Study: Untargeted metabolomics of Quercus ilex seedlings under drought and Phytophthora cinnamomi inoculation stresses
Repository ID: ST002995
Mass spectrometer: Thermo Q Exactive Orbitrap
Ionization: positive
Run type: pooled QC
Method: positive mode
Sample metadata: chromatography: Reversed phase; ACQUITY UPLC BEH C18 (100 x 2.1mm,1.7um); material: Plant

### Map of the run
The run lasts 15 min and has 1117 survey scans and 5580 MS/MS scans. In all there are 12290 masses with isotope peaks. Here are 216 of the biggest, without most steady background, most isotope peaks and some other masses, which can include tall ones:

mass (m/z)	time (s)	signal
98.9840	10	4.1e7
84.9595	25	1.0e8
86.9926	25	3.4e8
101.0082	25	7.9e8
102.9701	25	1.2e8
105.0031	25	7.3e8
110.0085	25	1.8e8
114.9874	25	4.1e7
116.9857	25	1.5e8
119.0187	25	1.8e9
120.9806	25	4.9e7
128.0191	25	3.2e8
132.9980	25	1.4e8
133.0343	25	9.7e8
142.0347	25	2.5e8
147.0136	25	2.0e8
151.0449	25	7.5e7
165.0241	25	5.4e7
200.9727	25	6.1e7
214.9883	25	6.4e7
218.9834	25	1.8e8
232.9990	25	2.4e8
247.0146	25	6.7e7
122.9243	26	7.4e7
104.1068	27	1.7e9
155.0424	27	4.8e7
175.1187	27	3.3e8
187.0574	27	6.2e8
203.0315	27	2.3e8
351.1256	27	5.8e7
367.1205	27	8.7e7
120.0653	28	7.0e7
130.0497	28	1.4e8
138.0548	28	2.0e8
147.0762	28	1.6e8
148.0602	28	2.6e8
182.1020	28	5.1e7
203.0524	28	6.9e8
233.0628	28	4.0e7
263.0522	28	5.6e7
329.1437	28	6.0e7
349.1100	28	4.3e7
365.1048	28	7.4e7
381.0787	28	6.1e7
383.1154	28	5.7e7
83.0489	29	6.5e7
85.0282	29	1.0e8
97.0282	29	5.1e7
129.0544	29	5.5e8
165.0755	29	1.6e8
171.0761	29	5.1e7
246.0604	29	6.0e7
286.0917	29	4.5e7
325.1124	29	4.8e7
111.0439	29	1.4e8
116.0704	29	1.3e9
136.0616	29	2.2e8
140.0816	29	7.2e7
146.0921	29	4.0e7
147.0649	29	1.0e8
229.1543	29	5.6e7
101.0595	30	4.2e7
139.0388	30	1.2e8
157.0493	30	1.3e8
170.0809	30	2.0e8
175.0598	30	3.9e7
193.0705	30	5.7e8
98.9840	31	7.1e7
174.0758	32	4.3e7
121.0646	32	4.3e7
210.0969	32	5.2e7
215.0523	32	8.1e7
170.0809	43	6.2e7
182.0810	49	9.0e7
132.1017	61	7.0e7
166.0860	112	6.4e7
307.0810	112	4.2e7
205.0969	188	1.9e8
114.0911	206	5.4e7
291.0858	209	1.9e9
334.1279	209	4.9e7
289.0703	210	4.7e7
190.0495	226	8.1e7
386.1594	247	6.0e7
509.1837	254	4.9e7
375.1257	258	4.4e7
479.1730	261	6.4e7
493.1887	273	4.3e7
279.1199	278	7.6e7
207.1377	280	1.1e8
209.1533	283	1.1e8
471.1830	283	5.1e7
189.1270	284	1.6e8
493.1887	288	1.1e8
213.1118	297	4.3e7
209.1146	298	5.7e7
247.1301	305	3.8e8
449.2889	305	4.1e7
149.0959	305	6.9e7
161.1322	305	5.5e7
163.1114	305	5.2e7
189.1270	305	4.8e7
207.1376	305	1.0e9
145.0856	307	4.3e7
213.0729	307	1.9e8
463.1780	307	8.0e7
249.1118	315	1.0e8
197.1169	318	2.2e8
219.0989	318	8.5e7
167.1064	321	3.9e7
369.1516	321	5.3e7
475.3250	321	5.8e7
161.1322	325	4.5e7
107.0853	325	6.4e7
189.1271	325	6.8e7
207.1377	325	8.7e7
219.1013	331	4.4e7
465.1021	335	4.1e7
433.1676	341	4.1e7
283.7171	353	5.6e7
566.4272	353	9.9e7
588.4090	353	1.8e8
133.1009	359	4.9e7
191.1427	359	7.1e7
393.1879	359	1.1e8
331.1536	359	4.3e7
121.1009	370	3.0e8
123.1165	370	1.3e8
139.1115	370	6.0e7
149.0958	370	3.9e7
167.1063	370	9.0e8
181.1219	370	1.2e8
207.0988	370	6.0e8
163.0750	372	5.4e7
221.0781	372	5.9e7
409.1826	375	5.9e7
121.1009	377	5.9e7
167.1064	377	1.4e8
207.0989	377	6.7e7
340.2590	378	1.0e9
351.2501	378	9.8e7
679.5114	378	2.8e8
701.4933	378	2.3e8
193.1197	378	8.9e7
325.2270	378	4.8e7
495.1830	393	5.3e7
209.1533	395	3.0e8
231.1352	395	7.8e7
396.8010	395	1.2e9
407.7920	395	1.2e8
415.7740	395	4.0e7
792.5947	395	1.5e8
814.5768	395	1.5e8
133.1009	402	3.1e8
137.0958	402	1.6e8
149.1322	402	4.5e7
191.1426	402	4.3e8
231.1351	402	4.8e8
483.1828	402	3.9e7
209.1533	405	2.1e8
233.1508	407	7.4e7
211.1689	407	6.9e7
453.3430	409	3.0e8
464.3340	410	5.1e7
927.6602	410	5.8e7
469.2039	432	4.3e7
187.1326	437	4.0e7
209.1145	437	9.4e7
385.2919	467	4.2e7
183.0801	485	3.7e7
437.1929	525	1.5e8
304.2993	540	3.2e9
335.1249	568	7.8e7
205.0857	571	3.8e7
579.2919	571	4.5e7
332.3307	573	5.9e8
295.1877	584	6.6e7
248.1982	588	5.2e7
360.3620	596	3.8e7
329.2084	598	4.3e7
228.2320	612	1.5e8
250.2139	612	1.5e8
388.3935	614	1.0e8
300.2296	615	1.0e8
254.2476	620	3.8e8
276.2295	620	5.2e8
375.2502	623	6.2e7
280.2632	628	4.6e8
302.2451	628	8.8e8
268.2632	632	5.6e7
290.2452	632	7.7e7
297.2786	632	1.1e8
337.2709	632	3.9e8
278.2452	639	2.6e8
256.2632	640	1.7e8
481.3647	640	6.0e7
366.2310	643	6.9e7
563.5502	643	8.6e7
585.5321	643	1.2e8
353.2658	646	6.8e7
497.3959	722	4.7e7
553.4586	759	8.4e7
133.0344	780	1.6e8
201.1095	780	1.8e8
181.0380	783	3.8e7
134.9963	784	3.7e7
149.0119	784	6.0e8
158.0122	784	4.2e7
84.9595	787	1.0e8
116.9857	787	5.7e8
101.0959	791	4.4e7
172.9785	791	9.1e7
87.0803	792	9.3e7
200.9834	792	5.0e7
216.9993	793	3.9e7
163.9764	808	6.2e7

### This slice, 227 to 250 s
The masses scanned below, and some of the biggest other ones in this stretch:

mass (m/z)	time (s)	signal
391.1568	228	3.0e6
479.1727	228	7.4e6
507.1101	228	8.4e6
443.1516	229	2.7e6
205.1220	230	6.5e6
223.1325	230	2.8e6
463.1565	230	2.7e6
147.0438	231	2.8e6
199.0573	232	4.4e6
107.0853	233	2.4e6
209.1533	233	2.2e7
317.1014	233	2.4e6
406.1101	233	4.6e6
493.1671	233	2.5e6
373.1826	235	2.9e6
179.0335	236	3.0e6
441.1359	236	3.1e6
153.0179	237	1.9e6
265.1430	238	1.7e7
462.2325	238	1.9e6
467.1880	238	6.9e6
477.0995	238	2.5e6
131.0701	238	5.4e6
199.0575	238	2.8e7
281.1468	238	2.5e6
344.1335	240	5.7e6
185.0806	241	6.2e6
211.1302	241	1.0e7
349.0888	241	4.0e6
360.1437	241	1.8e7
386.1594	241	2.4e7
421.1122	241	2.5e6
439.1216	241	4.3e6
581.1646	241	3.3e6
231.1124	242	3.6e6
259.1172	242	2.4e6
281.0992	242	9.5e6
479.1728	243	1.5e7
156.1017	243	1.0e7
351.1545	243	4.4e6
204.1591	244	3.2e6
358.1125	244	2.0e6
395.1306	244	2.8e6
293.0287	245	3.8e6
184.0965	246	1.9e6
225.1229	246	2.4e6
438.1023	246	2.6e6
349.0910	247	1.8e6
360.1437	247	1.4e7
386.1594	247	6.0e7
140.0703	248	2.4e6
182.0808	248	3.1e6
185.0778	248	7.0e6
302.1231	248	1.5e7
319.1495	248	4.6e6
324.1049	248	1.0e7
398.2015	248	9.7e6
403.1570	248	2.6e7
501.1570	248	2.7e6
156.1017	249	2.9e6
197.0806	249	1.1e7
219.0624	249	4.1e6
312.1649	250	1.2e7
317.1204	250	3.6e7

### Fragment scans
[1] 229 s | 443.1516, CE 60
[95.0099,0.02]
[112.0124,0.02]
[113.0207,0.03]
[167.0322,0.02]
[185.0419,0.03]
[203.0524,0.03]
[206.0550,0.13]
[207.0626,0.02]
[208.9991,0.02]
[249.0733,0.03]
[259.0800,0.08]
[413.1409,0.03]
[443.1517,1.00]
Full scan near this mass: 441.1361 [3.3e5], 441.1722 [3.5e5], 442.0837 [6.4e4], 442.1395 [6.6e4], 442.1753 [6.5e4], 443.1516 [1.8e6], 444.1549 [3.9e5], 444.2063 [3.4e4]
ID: Ion C18H28NaO11+, likely [M+Na]+ of C18H28O11; structure open.
Annotated peaks:
95.0099 C3H4NaO2+
113.0207 C3H6NaO3+
167.0322 C6H8NaO4+
185.0419 C6H10NaO5+
203.0524 C6H12NaO6+
206.0550 C9H11NaO4+•
207.0626 C9H12NaO4+
249.0733 C11H14NaO5+
259.0800 C11H15O7+
413.1409 C17H26NaO10+
443.1517 precursor

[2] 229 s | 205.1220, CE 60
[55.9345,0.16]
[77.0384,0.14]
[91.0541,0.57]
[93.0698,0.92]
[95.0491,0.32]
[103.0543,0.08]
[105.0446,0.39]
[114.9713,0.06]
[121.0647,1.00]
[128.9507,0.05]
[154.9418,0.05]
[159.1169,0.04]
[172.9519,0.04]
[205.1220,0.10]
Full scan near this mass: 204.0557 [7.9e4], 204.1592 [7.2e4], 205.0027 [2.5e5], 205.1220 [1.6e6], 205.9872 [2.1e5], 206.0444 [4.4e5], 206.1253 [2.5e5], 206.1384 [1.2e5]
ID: Ion formula C13H17O2+; adduct and structure open.
Annotated peaks:
77.0384 C6H5+
91.0541 C7H7+
93.0698 C7H9+
95.0491 C6H7O+
103.0543 C8H7+
121.0647 C8H9O+
205.1220 precursor

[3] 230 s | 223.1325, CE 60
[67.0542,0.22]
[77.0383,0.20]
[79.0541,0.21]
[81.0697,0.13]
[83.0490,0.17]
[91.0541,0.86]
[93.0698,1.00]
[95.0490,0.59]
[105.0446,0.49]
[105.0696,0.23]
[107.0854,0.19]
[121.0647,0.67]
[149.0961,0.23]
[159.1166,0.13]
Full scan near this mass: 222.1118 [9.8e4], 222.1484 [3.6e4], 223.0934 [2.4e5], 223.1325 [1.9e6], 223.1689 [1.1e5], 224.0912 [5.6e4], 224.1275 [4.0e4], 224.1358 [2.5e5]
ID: Ion formula C13H19O3+; adduct and structure open.
Annotated peaks:
67.0542 C5H7+
77.0383 C6H5+
79.0541 C6H7+
81.0697 C6H9+
83.0490 C5H7O+
91.0541 C7H7+
93.0698 C7H9+
95.0490 C6H7O+
105.0696 C8H9+
107.0854 C8H11+
121.0647 C8H9O+
149.0961 C10H13O+
159.1166 C12H15+

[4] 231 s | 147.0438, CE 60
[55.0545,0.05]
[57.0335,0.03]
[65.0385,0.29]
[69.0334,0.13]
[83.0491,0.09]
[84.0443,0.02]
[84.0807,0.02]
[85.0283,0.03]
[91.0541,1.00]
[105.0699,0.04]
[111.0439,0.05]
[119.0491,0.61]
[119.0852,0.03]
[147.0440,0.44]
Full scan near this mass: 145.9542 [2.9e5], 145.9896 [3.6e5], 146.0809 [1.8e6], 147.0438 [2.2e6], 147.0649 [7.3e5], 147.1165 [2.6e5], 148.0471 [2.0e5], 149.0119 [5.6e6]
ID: Ion formula C9H7O2+; adduct and structure open.
Annotated peaks:
65.0385 C5H5+
91.0541 C7H7+
119.0491 C8H7O+
147.0440 precursor

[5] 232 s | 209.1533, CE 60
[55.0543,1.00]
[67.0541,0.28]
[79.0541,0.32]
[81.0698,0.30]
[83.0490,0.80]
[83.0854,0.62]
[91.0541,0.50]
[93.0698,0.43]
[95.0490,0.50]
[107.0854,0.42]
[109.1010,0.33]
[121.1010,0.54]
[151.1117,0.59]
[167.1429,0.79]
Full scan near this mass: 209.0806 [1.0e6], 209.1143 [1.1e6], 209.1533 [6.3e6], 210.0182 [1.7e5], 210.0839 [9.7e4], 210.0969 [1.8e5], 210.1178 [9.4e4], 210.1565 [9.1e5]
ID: Ion formula C13H21O2+; adduct and structure open.
Annotated peaks:
55.0543 C4H7+
67.0541 C5H7+
79.0541 C6H7+
81.0698 C6H9+
83.0490 C5H7O+
83.0854 C6H11+
91.0541 C7H7+
93.0698 C7H9+
95.0490 C6H7O+
107.0854 C8H11+
109.1010 C8H13+
121.1010 C9H13+
151.1117 C10H15O+
167.1429 C11H19O+

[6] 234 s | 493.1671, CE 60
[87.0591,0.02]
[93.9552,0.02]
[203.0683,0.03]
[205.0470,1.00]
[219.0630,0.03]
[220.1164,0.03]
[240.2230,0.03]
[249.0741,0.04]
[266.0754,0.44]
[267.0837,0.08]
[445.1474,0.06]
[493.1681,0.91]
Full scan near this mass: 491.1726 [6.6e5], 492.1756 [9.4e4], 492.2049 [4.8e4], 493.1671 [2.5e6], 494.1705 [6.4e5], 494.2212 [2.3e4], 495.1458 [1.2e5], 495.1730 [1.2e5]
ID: Ion C22H30NaO11+, likely [M+Na]+ of C22H30O11; structure open.
Annotated peaks:
205.0470 C9H10NaO4+
266.0754 C11H15NaO6+•
267.0837 C11H16NaO6+
445.1474 C21H26NaO9+
493.1681 precursor
Possible structures for C22H30O11 [M+Na]+ (probability):
18% COc1cc(C(O)C(CO)Oc2c(OC)cc(C(O)C(O)CO)cc2OC)cc(OC)c1O (in silico)
82% something else

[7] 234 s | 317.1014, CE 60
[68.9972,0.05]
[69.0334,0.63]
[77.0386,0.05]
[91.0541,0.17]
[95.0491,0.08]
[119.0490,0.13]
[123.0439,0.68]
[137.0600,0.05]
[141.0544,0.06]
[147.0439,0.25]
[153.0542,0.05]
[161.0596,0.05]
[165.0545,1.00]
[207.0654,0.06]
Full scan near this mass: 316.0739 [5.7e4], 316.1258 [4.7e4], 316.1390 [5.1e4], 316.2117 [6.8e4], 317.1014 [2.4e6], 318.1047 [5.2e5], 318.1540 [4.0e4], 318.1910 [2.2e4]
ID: Level 3: related to the [M+H]+ ion of epicatechin, Oc1cc(O)c2c(c1)OC(c1ccc(O)c(O)c1)C(O)C2, with +C2H2 (+26.0157 Da). Ion C17H17O6+, neutral C17H16O6. Likely change: C2H2 more (two carbons and a double bond). Treat the relationship as a lead only.
Annotated peaks:
68.9972 C3HO2+
69.0334 C4H5O+
77.0386 C6H5+
91.0541 C7H7+
95.0491 C6H7O+
119.0490 C8H7O+
123.0439 C7H7O2+
137.0600 C8H9O2+
147.0439 C9H7O2+
153.0542 C8H9O3+
161.0596 C10H9O2+
165.0545 C9H9O3+

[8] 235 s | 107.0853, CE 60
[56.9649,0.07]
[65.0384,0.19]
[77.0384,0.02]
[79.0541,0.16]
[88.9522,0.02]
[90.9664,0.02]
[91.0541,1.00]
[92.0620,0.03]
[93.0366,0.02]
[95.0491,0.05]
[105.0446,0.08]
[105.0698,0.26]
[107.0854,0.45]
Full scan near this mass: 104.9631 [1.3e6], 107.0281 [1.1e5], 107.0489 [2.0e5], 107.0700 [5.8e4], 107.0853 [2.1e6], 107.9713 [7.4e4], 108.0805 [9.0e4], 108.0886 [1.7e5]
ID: Ion formula C8H11+; adduct and structure open.
Annotated peaks:
65.0384 C5H5+
79.0541 C6H7+
91.0541 C7H7+
107.0854 precursor

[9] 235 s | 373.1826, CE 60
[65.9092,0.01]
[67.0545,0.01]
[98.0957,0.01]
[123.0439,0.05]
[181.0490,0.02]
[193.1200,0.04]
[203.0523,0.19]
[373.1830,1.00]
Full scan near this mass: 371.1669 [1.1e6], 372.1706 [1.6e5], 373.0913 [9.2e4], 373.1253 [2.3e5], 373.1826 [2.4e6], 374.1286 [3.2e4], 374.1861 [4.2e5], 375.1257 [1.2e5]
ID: Ion C16H30NaO8+, likely [M+Na]+ of C16H30O8; structure open.
Annotated peaks:
67.0545 C5H7+
123.0439 C7H7O2+
181.0490 C9H9O4+
193.1200 C10H18NaO2+
203.0523 C6H12NaO6+
373.1830 precursor
Possible structures for C16H30O8 [M+Na]+ (probability):
4% p-Menthane-1,7,8-triol 8-glucoside, CC(C)(OC1OC(CO)C(O)C(O)C1O)C1CCC(O)(CO)CC1
4% p-Menthane-1,2,8-triol 8-glucoside, CC1(O)CCC(C(C)(C)OC2OC(CO)C(O)C(O)C2O)CC1O
3% C=CC(C)(CCC(O)C(C)(C)O)OC1OC(CO)C(O)C(O)C1O
89% something else

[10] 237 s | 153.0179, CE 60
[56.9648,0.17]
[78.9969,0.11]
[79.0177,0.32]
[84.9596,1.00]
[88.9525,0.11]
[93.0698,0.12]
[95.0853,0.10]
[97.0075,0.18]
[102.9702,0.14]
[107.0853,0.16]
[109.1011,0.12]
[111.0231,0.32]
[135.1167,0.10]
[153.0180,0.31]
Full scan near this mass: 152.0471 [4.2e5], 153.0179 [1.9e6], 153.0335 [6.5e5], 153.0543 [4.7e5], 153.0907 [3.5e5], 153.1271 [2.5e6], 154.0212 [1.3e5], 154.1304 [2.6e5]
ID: Ion formula C7H5O4+; adduct and structure open. Much of the strong signal is not assigned to this ion. The spectrum may be mixed.

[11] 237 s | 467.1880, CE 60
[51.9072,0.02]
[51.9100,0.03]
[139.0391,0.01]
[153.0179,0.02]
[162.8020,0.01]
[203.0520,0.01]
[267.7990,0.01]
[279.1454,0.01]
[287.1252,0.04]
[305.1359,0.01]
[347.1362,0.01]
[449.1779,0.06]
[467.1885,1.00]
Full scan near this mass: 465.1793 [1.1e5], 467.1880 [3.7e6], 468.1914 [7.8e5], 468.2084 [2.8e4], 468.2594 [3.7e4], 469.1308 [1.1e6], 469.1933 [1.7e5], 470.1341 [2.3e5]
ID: Ion C21H32NaO10+, likely [M+Na]+ of C21H32O10; structure open.
Annotated peaks:
139.0391 C7H7O3+
153.0179 C7H5O4+
203.0520 C6H12NaO6+
287.1252 C15H20NaO4+
305.1359 C15H22NaO5+
449.1779 C21H30NaO9+
467.1885 precursor

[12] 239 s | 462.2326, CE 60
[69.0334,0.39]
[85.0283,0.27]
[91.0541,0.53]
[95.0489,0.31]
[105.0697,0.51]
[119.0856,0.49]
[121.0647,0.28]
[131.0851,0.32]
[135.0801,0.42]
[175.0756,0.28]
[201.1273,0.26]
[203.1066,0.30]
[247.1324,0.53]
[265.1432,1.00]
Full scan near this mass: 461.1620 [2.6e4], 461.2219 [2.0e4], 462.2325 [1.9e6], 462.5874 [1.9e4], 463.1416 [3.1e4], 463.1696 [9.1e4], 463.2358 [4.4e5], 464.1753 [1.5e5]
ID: Elutes with scan 11, and the two masses fit one molecule, C21H32O10, as [M+Na]+ there and [M+NH4]+ here. The ion is then C21H36NO10+.
Annotated peaks:
69.0334 C4H5O+
85.0283 C4H5O2+
91.0541 C7H7+
95.0489 C6H7O+
105.0697 C8H9+
119.0856 C9H11+
121.0647 C8H9O+
131.0851 C10H11+
135.0801 C9H11O+
175.0756 C11H11O2+
201.1273 C14H17O+
203.1066 C13H15O2+
247.1324 C15H19O3+
265.1432 C15H21O4+

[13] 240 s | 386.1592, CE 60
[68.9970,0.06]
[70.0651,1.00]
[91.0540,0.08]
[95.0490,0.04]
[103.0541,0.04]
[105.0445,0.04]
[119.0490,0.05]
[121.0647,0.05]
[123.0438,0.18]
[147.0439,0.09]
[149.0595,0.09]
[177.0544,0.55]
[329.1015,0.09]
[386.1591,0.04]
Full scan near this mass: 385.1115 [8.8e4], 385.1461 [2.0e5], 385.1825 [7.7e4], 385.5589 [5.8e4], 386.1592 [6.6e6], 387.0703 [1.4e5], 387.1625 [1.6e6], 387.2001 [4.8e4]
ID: Ion formula C21H24NO6+; adduct and structure open. Another ion of the same compound would help confirm this.
Annotated peaks:
68.9970 C3HO2+
70.0651 C4H8N+
91.0540 C7H7+
95.0490 C6H7O+
103.0541 C8H7+
119.0490 C8H7O+
121.0647 C8H9O+
123.0438 C7H7O2+
147.0439 C9H7O2+
149.0595 C9H9O2+
177.0544 C10H9O3+
329.1015 C18H17O6+
386.1591 precursor

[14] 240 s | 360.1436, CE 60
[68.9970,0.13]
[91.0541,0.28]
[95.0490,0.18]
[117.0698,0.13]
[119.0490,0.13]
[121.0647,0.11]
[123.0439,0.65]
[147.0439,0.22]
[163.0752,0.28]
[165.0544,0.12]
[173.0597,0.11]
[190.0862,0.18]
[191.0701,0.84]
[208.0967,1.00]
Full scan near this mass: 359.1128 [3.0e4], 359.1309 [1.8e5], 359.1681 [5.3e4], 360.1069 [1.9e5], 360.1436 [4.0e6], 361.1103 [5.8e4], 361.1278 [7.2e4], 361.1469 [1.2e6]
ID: Ion formula C19H22NO6+; adduct and structure open. Class: Flavonoids.
Annotated peaks:
68.9970 C3HO2+
91.0541 C7H7+
95.0490 C6H7O+
117.0698 C9H9+
119.0490 C8H7O+
121.0647 C8H9O+
123.0439 C7H7O2+
147.0439 C9H7O2+
163.0752 C10H11O2+
165.0544 C9H9O3+
173.0597 C11H9O2+
190.0862 C11H12NO2+
191.0701 C11H11O3+
208.0967 C11H14NO3+

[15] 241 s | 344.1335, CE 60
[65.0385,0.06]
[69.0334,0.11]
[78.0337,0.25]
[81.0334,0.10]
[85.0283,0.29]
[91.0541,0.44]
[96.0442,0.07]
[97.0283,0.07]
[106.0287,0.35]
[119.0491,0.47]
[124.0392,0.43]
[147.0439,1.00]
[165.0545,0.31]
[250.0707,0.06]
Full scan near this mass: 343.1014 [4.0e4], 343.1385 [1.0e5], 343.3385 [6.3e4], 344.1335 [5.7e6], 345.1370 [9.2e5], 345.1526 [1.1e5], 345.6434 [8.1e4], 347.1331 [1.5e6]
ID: Ion formula C15H22NO8+; adduct and structure open. Class: Organooxygen compounds.
Annotated peaks:
65.0385 C5H5+
69.0334 C4H5O+
81.0334 C5H5O+
85.0283 C4H5O2+
91.0541 C7H7+
97.0283 C5H5O2+
119.0491 C8H7O+
147.0439 C9H7O2+
165.0545 C9H9O3+
250.0707 C12H12NO5+

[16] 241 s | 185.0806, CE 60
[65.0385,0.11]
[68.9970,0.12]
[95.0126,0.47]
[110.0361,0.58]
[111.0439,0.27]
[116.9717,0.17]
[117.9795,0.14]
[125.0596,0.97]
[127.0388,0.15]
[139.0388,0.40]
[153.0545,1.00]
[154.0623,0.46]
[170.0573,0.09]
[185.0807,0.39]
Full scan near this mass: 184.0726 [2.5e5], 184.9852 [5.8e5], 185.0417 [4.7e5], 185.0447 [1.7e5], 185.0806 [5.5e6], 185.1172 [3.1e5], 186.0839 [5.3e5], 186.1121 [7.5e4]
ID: Ion C9H13O4+, likely [M+H]+ of C9H12O4; structure open. Class: Phenols.
Annotated peaks:
65.0385 C5H5+
68.9970 C3HO2+
95.0126 C5H3O2+
110.0361 C6H6O2+•
111.0439 C6H7O2+
125.0596 C7H9O2+
127.0388 C6H7O3+
139.0388 C7H7O3+
153.0545 C8H9O3+
154.0623 C8H10O3+•
185.0807 precursor
Possible structures for C9H12O4 [M+H]+ (probability):
18% 3,4,5-Trimethoxyphenol, COc1cc(O)cc(OC)c1OC
6% 2,4,5-trimethoxyphenol, COc1cc(OC)c(OC)cc1O
6% 2,3,5-trimethoxyphenol, COc1cc(O)c(OC)c(OC)c1
70% something else

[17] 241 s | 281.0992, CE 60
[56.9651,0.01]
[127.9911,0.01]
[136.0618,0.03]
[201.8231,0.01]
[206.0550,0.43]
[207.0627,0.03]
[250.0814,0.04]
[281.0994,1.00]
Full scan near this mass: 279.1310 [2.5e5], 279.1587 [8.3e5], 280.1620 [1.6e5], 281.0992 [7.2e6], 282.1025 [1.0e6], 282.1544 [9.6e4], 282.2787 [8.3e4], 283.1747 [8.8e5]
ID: Ion C12H18NaO6+, likely [M+Na]+ of C12H18O6; structure open.
Annotated peaks:
206.0550 C9H11NaO4+•
207.0627 C9H12NaO4+
281.0994 precursor
Possible structures for C12H18O6 [M+Na]+ (probability):
12% 3-[4-(hydroxymethyl)-2,6-dimethoxyphenoxy]propane-1,2-diol, COc1cc(CO)cc(OC)c1OCC(O)CO
4% 3-(3,4,5-trimethoxyphenoxy)propane-1,2-diol, COc1cc(OCC(O)CO)cc(OC)c1OC
84% something else

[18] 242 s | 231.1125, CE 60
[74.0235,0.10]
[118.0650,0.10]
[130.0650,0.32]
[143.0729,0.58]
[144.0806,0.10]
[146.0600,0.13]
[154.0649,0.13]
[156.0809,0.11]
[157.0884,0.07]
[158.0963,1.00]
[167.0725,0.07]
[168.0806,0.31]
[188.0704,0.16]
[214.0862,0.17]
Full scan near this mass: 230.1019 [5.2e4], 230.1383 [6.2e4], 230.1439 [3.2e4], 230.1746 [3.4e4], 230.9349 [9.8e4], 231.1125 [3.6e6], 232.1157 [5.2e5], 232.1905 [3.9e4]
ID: C13H14N2O2, seen as [M+H]+. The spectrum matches Tetrahydroharman-3-carboxylic acid, CC1NC(C(=O)O)Cc2c1[nH]c1ccccc21 (MSI level 2). (Alkaloids and derivatives > Harmala alkaloids).
Annotated peaks:
74.0235 C2H4NO2+
118.0650 C8H8N+
130.0650 C9H8N+ indolylmethyl (quinolinium)
143.0729 C10H9N+•
144.0806 C10H10N+
146.0600 C9H8NO+
154.0649 C11H8N+
156.0809 C11H10N+
158.0963 C11H12N+
168.0806 C12H10N+
188.0704 C11H10NO2+
214.0862 C13H12NO2+

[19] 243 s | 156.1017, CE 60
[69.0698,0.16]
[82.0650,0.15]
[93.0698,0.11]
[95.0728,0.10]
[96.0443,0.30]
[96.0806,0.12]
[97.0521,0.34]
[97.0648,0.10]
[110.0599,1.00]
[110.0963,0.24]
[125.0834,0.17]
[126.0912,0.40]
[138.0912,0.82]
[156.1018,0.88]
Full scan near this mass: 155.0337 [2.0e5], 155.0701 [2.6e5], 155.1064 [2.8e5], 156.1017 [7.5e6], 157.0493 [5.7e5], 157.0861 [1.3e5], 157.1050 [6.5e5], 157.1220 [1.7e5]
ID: Ion C8H14NO2+, likely [M+H]+ of C8H13NO2; structure open.
Annotated peaks:
69.0698 C5H9+
82.0650 C5H8N+
93.0698 C7H9+
96.0443 C5H6NO+
96.0806 C6H10N+
97.0648 C6H9O+
110.0599 C6H8NO+
110.0963 C7H12N+
126.0912 C7H12NO+
138.0912 C8H12NO+
156.1018 precursor

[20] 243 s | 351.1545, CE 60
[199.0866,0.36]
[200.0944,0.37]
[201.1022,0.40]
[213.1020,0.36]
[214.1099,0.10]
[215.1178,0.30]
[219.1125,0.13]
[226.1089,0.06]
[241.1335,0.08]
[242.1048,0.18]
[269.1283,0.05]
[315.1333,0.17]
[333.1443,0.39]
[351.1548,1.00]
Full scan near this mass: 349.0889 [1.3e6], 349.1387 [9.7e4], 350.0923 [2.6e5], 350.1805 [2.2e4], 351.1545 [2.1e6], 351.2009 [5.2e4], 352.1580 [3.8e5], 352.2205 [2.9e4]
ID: Ion C17H23N2O6+, likely [M+H]+ of C17H22N2O6; structure open.
Annotated peaks:
199.0866 C12H11N2O+
200.0944 C12H12N2O+•
201.1022 C12H13N2O+
213.1020 C13H13N2O+
214.1099 C13H14N2O+•
215.1178 C13H15N2O+
219.1125 C12H15N2O2+
226.1089 C14H14N2O+•
241.1335 C15H17N2O+
242.1048 C14H14N2O2+•
269.1283 C16H17N2O2+
315.1333 C17H19N2O4+
333.1443 C17H21N2O5+
351.1548 precursor

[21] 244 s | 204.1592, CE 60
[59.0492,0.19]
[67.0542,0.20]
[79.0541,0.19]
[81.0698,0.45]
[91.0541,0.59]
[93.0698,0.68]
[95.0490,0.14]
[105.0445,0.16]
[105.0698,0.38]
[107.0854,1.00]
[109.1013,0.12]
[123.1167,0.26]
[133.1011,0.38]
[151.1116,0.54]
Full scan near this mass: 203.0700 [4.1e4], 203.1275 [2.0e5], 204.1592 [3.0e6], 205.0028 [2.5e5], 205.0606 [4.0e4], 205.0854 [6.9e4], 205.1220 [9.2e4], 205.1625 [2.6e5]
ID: Ion C10H22NO3+, likely [M+NH4]+ of C10H18O3; structure open. Class: Prenol lipids.
Annotated peaks:
59.0492 C3H7O+
67.0542 C5H7+
79.0541 C6H7+
81.0698 C6H9+
91.0541 C7H7+
93.0698 C7H9+
95.0490 C6H7O+
105.0698 C8H9+
107.0854 C8H11+
109.1013 C8H13+
123.1167 C9H15+
133.1011 C10H13+
151.1116 C10H15O+

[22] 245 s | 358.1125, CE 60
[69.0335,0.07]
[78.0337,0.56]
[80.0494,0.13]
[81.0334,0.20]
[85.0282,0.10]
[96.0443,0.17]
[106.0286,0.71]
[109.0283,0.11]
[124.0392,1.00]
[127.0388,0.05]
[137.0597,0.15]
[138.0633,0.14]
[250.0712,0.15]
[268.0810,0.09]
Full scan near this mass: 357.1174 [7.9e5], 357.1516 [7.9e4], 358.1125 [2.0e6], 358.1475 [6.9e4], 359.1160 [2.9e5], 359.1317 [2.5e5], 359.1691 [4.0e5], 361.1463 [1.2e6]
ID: Ion formula C15H20NO9+; adduct and structure open.
Annotated peaks:
69.0335 C4H5O+
78.0337 C5H4N+
80.0494 C5H6N+
81.0334 C5H5O+
85.0282 C4H5O2+
96.0443 C5H6NO+
106.0286 C6H4NO+
109.0283 C6H5O2+
124.0392 C6H6NO2+
127.0388 C6H7O3+
137.0597 C8H9O2+
250.0712 C12H12NO5+
268.0810 C12H14NO6+

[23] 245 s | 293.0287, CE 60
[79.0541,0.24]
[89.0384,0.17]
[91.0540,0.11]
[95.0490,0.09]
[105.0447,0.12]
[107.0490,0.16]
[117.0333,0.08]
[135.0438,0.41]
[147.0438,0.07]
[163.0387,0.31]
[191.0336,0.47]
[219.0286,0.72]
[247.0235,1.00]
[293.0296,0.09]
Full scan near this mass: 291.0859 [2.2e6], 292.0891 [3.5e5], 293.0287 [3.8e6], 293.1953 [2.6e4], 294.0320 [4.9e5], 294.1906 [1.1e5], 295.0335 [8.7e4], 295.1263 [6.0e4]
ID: Ion C13H9O8+, likely [M+H]+ of C13H8O8; structure open.
Annotated peaks:
89.0384 C7H5+
117.0333 C8H5O+
147.0438 C9H7O2+
163.0387 C9H7O3+
191.0336 C10H7O4+
219.0286 C11H7O5+
247.0235 C12H7O6+
293.0296 precursor
Possible structures for C13H8O8 [M+H]+ (probability):
24% O=C(O)Cc1c2c3c(cc(O)c(O)c3oc1=O)C(=O)OC2
12% Brevifolincarboxylic acid, O=C1CC(C(=O)O)c2c1oc(=O)c1cc(O)c(O)c(O)c21
4% O=C1CC(C(=O)O)c2oc3c(O)c(O)c(O)cc3c(=O)c21
60% something else

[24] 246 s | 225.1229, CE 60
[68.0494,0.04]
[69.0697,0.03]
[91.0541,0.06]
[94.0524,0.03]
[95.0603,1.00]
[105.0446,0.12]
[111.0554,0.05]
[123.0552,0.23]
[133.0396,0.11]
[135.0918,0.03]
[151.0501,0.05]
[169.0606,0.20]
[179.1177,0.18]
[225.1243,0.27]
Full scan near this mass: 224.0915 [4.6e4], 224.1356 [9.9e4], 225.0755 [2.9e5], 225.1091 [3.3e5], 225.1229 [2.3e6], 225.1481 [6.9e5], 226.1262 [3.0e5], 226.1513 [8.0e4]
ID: Ion C11H17N2O3+, likely [M+H]+ of C11H16N2O3; structure open.
Annotated peaks:
91.0541 C7H7+
95.0603 C5H7N2+
105.0446 C6H5N2+
111.0554 C5H7N2O+
123.0552 C6H7N2O+
151.0501 C7H7N2O2+
169.0606 C7H9N2O3+
179.1177 C10H15N2O+
225.1243 precursor

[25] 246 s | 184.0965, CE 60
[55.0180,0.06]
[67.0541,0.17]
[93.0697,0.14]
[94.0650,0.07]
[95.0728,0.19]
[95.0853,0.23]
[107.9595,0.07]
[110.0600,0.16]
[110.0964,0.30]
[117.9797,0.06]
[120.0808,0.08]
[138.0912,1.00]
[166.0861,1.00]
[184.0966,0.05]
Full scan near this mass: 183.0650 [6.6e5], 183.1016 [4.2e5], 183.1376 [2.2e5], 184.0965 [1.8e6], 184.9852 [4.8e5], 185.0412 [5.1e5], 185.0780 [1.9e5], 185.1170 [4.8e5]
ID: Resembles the [M+H]+ spectrum of Terrein (CCCC1CC(=O)C(=O)C1=O, m/z 155.0703); the precursor differs by +CH3N. Ion C9H14NO3+, neutral C9H13NO3. The scaffold is a hypothesis.
Annotated peaks:
93.0697 C7H9+
110.0964 C7H12N+
120.0808 C8H10N+
138.0912 C8H12NO+
166.0861 C9H12NO2+
184.0966 precursor

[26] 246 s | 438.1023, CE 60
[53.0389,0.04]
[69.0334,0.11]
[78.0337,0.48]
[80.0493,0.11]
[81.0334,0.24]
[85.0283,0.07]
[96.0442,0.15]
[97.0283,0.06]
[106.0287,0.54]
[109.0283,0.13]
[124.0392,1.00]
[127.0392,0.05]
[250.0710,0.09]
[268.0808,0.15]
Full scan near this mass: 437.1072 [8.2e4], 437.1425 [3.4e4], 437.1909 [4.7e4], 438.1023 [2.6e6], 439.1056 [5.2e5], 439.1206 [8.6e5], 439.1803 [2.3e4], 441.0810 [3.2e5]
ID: Ion formula C19H20NO11+; adduct and structure open.
Annotated peaks:
69.0334 C4H5O+
78.0337 C5H4N+
80.0493 C5H6N+
81.0334 C5H5O+
85.0283 C4H5O2+
96.0442 C5H6NO+
97.0283 C5H5O2+
106.0287 C6H4NO+
109.0283 C6H5O2+
124.0392 C6H6NO2+
127.0392 C6H7O3+
250.0710 C12H12NO5+
268.0808 C12H14NO6+

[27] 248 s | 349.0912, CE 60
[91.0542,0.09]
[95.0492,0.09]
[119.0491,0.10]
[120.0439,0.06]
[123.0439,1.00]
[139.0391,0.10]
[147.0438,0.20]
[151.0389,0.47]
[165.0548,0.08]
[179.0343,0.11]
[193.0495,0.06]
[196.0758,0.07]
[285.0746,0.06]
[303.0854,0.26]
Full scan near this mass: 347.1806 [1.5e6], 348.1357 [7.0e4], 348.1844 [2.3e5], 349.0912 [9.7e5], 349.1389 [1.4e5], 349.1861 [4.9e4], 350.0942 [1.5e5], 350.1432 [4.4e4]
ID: Ion C17H17O8+, likely [M+H]+ of C17H16O8; structure open. Class: Flavonoids.
Annotated peaks:
91.0542 C7H7+
95.0492 C6H7O+
119.0491 C8H7O+
123.0439 C7H7O2+
139.0391 C7H7O3+
147.0438 C9H7O2+
151.0389 C8H7O3+
165.0548 C9H9O3+
179.0343 C9H7O4+
193.0495 C10H9O4+
285.0746 C16H13O5+
303.0854 C16H15O6+
Possible structures for C17H16O8 [M+H]+ (probability):
35% O=C(O)Cc1c(O)cc(O)c2c1OC(c1ccc(O)c(O)c1)C(O)C2
8% O=C(O)Cc1c(O)cc2c(c1O)CC(O)C(c1ccc(O)c(O)c1)O2
57% something else

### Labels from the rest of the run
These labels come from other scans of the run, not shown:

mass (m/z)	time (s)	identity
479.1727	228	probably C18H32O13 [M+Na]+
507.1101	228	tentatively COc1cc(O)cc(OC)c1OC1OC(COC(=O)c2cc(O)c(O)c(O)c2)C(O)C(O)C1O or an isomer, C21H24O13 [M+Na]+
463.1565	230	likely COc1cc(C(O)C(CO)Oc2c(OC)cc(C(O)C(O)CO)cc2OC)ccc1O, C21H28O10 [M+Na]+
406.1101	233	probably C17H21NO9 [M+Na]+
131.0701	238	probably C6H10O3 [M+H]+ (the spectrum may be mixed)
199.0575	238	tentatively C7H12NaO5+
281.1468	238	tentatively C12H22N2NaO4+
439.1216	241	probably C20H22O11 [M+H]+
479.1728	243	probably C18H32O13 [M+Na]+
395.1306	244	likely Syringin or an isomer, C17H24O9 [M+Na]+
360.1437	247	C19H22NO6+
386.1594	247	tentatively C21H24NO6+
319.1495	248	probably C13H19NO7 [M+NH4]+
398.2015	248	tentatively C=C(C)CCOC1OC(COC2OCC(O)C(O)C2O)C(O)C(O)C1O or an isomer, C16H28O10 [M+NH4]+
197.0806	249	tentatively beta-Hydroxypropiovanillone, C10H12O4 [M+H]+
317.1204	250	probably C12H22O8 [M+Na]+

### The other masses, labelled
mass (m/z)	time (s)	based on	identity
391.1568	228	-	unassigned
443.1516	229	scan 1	probably C18H28O11 [M+Na]+
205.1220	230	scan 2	C13H17O2+
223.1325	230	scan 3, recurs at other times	C13H19O3+ (perhaps background, or a peak's tail)
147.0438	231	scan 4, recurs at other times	C9H7O2+ (perhaps background, or a peak's tail)
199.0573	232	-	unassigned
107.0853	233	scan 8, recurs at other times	C8H11+ (perhaps background, or a peak's tail)
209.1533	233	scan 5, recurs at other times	C13H21O2+ (perhaps background, or a peak's tail)
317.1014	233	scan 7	probably C17H16O6 [M+H]+
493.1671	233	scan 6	probably C22H30O11 [M+Na]+
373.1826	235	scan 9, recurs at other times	probably C16H30O8 [M+Na]+ (perhaps background, or a peak's tail)
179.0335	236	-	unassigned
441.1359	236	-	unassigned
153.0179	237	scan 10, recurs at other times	probably C7H5O4+ (the spectrum may be mixed) (perhaps background, or a peak's tail)
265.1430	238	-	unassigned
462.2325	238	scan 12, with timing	probably [M+NH4]+ of the molecule that gives 467.1880 (C21H32O10)
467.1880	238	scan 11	probably C21H32O10 [M+Na]+
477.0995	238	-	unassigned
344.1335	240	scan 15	C15H22NO8+
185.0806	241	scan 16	probably C9H12O4 [M+H]+
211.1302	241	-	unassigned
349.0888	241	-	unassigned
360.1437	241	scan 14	C19H22NO6+
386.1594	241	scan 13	probably C21H24NO6+
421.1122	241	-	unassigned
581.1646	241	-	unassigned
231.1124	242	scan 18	putatively Tetrahydroharman-3-carboxylic acid, C13H14N2O2 [M+H]+
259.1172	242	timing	probably [M+H]+ of the molecule that gives 281.0992 (C12H18O6)
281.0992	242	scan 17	probably C12H18O6 [M+Na]+
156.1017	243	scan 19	probably C8H13NO2 [M+H]+
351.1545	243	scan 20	probably C17H22N2O6 [M+H]+
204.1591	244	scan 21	probably C10H18O3 [M+NH4]+
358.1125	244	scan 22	C15H20NO9+
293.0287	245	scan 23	probably C13H8O8 [M+H]+
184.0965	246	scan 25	probably C9H13NO3 [M+H]+
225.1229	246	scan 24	probably C11H16N2O3 [M+H]+
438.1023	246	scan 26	C19H20NO11+
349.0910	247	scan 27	probably C17H16O8 [M+H]+
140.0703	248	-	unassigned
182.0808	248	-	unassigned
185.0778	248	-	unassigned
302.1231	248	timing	probably [M+H]+ of the molecule that gives 319.1495 (C13H19NO7)
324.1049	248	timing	probably [M+Na]+ of the molecule that gives 319.1495 (C13H19NO7)
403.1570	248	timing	probably [M+Na]+ of the molecule that gives 398.2015 (tentatively C=C(C)CCOC1OC(COC2OCC(O)C(O)C2O)C(O)C(O)C1O or an isomer)
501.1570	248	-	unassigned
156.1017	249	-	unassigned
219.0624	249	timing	probably [M+Na]+ of the molecule that gives 197.0806 (tentatively beta-Hydroxypropiovanillone)
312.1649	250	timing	probably [M+NH4]+ of the molecule that gives 317.1204 (C12H22O8)

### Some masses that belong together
- At 238 s, 2 masses probably come from one molecule, C21H32O10: 467.1880 [M+Na]+ and 462.2325 [M+NH4]+.
- At 242 s, 2 masses probably come from one molecule, C12H18O6: 281.0992 [M+Na]+ and 259.1172 [M+H]+.
- At 248 s, 2 masses probably come from one molecule, tentatively C=C(C)CCOC1OC(COC2OCC(O)C(O)C2O)C(O)C(O)C1O or an isomer (C16H28O10): 398.2015 [M+NH4]+ and 403.1570 [M+Na]+.
- At 248 s, 3 masses probably come from one molecule, C13H19NO7: 319.1495 [M+NH4]+, 302.1231 [M+H]+ and 324.1049 [M+Na]+.
- At 249 s, 2 masses probably come from one molecule, tentatively beta-Hydroxypropiovanillone (C10H12O4): 197.0806 [M+H]+ and 219.0624 [M+Na]+.
- At 250 s, 2 masses probably come from one molecule, C12H22O8: 317.1204 [M+Na]+ and 312.1649 [M+NH4]+.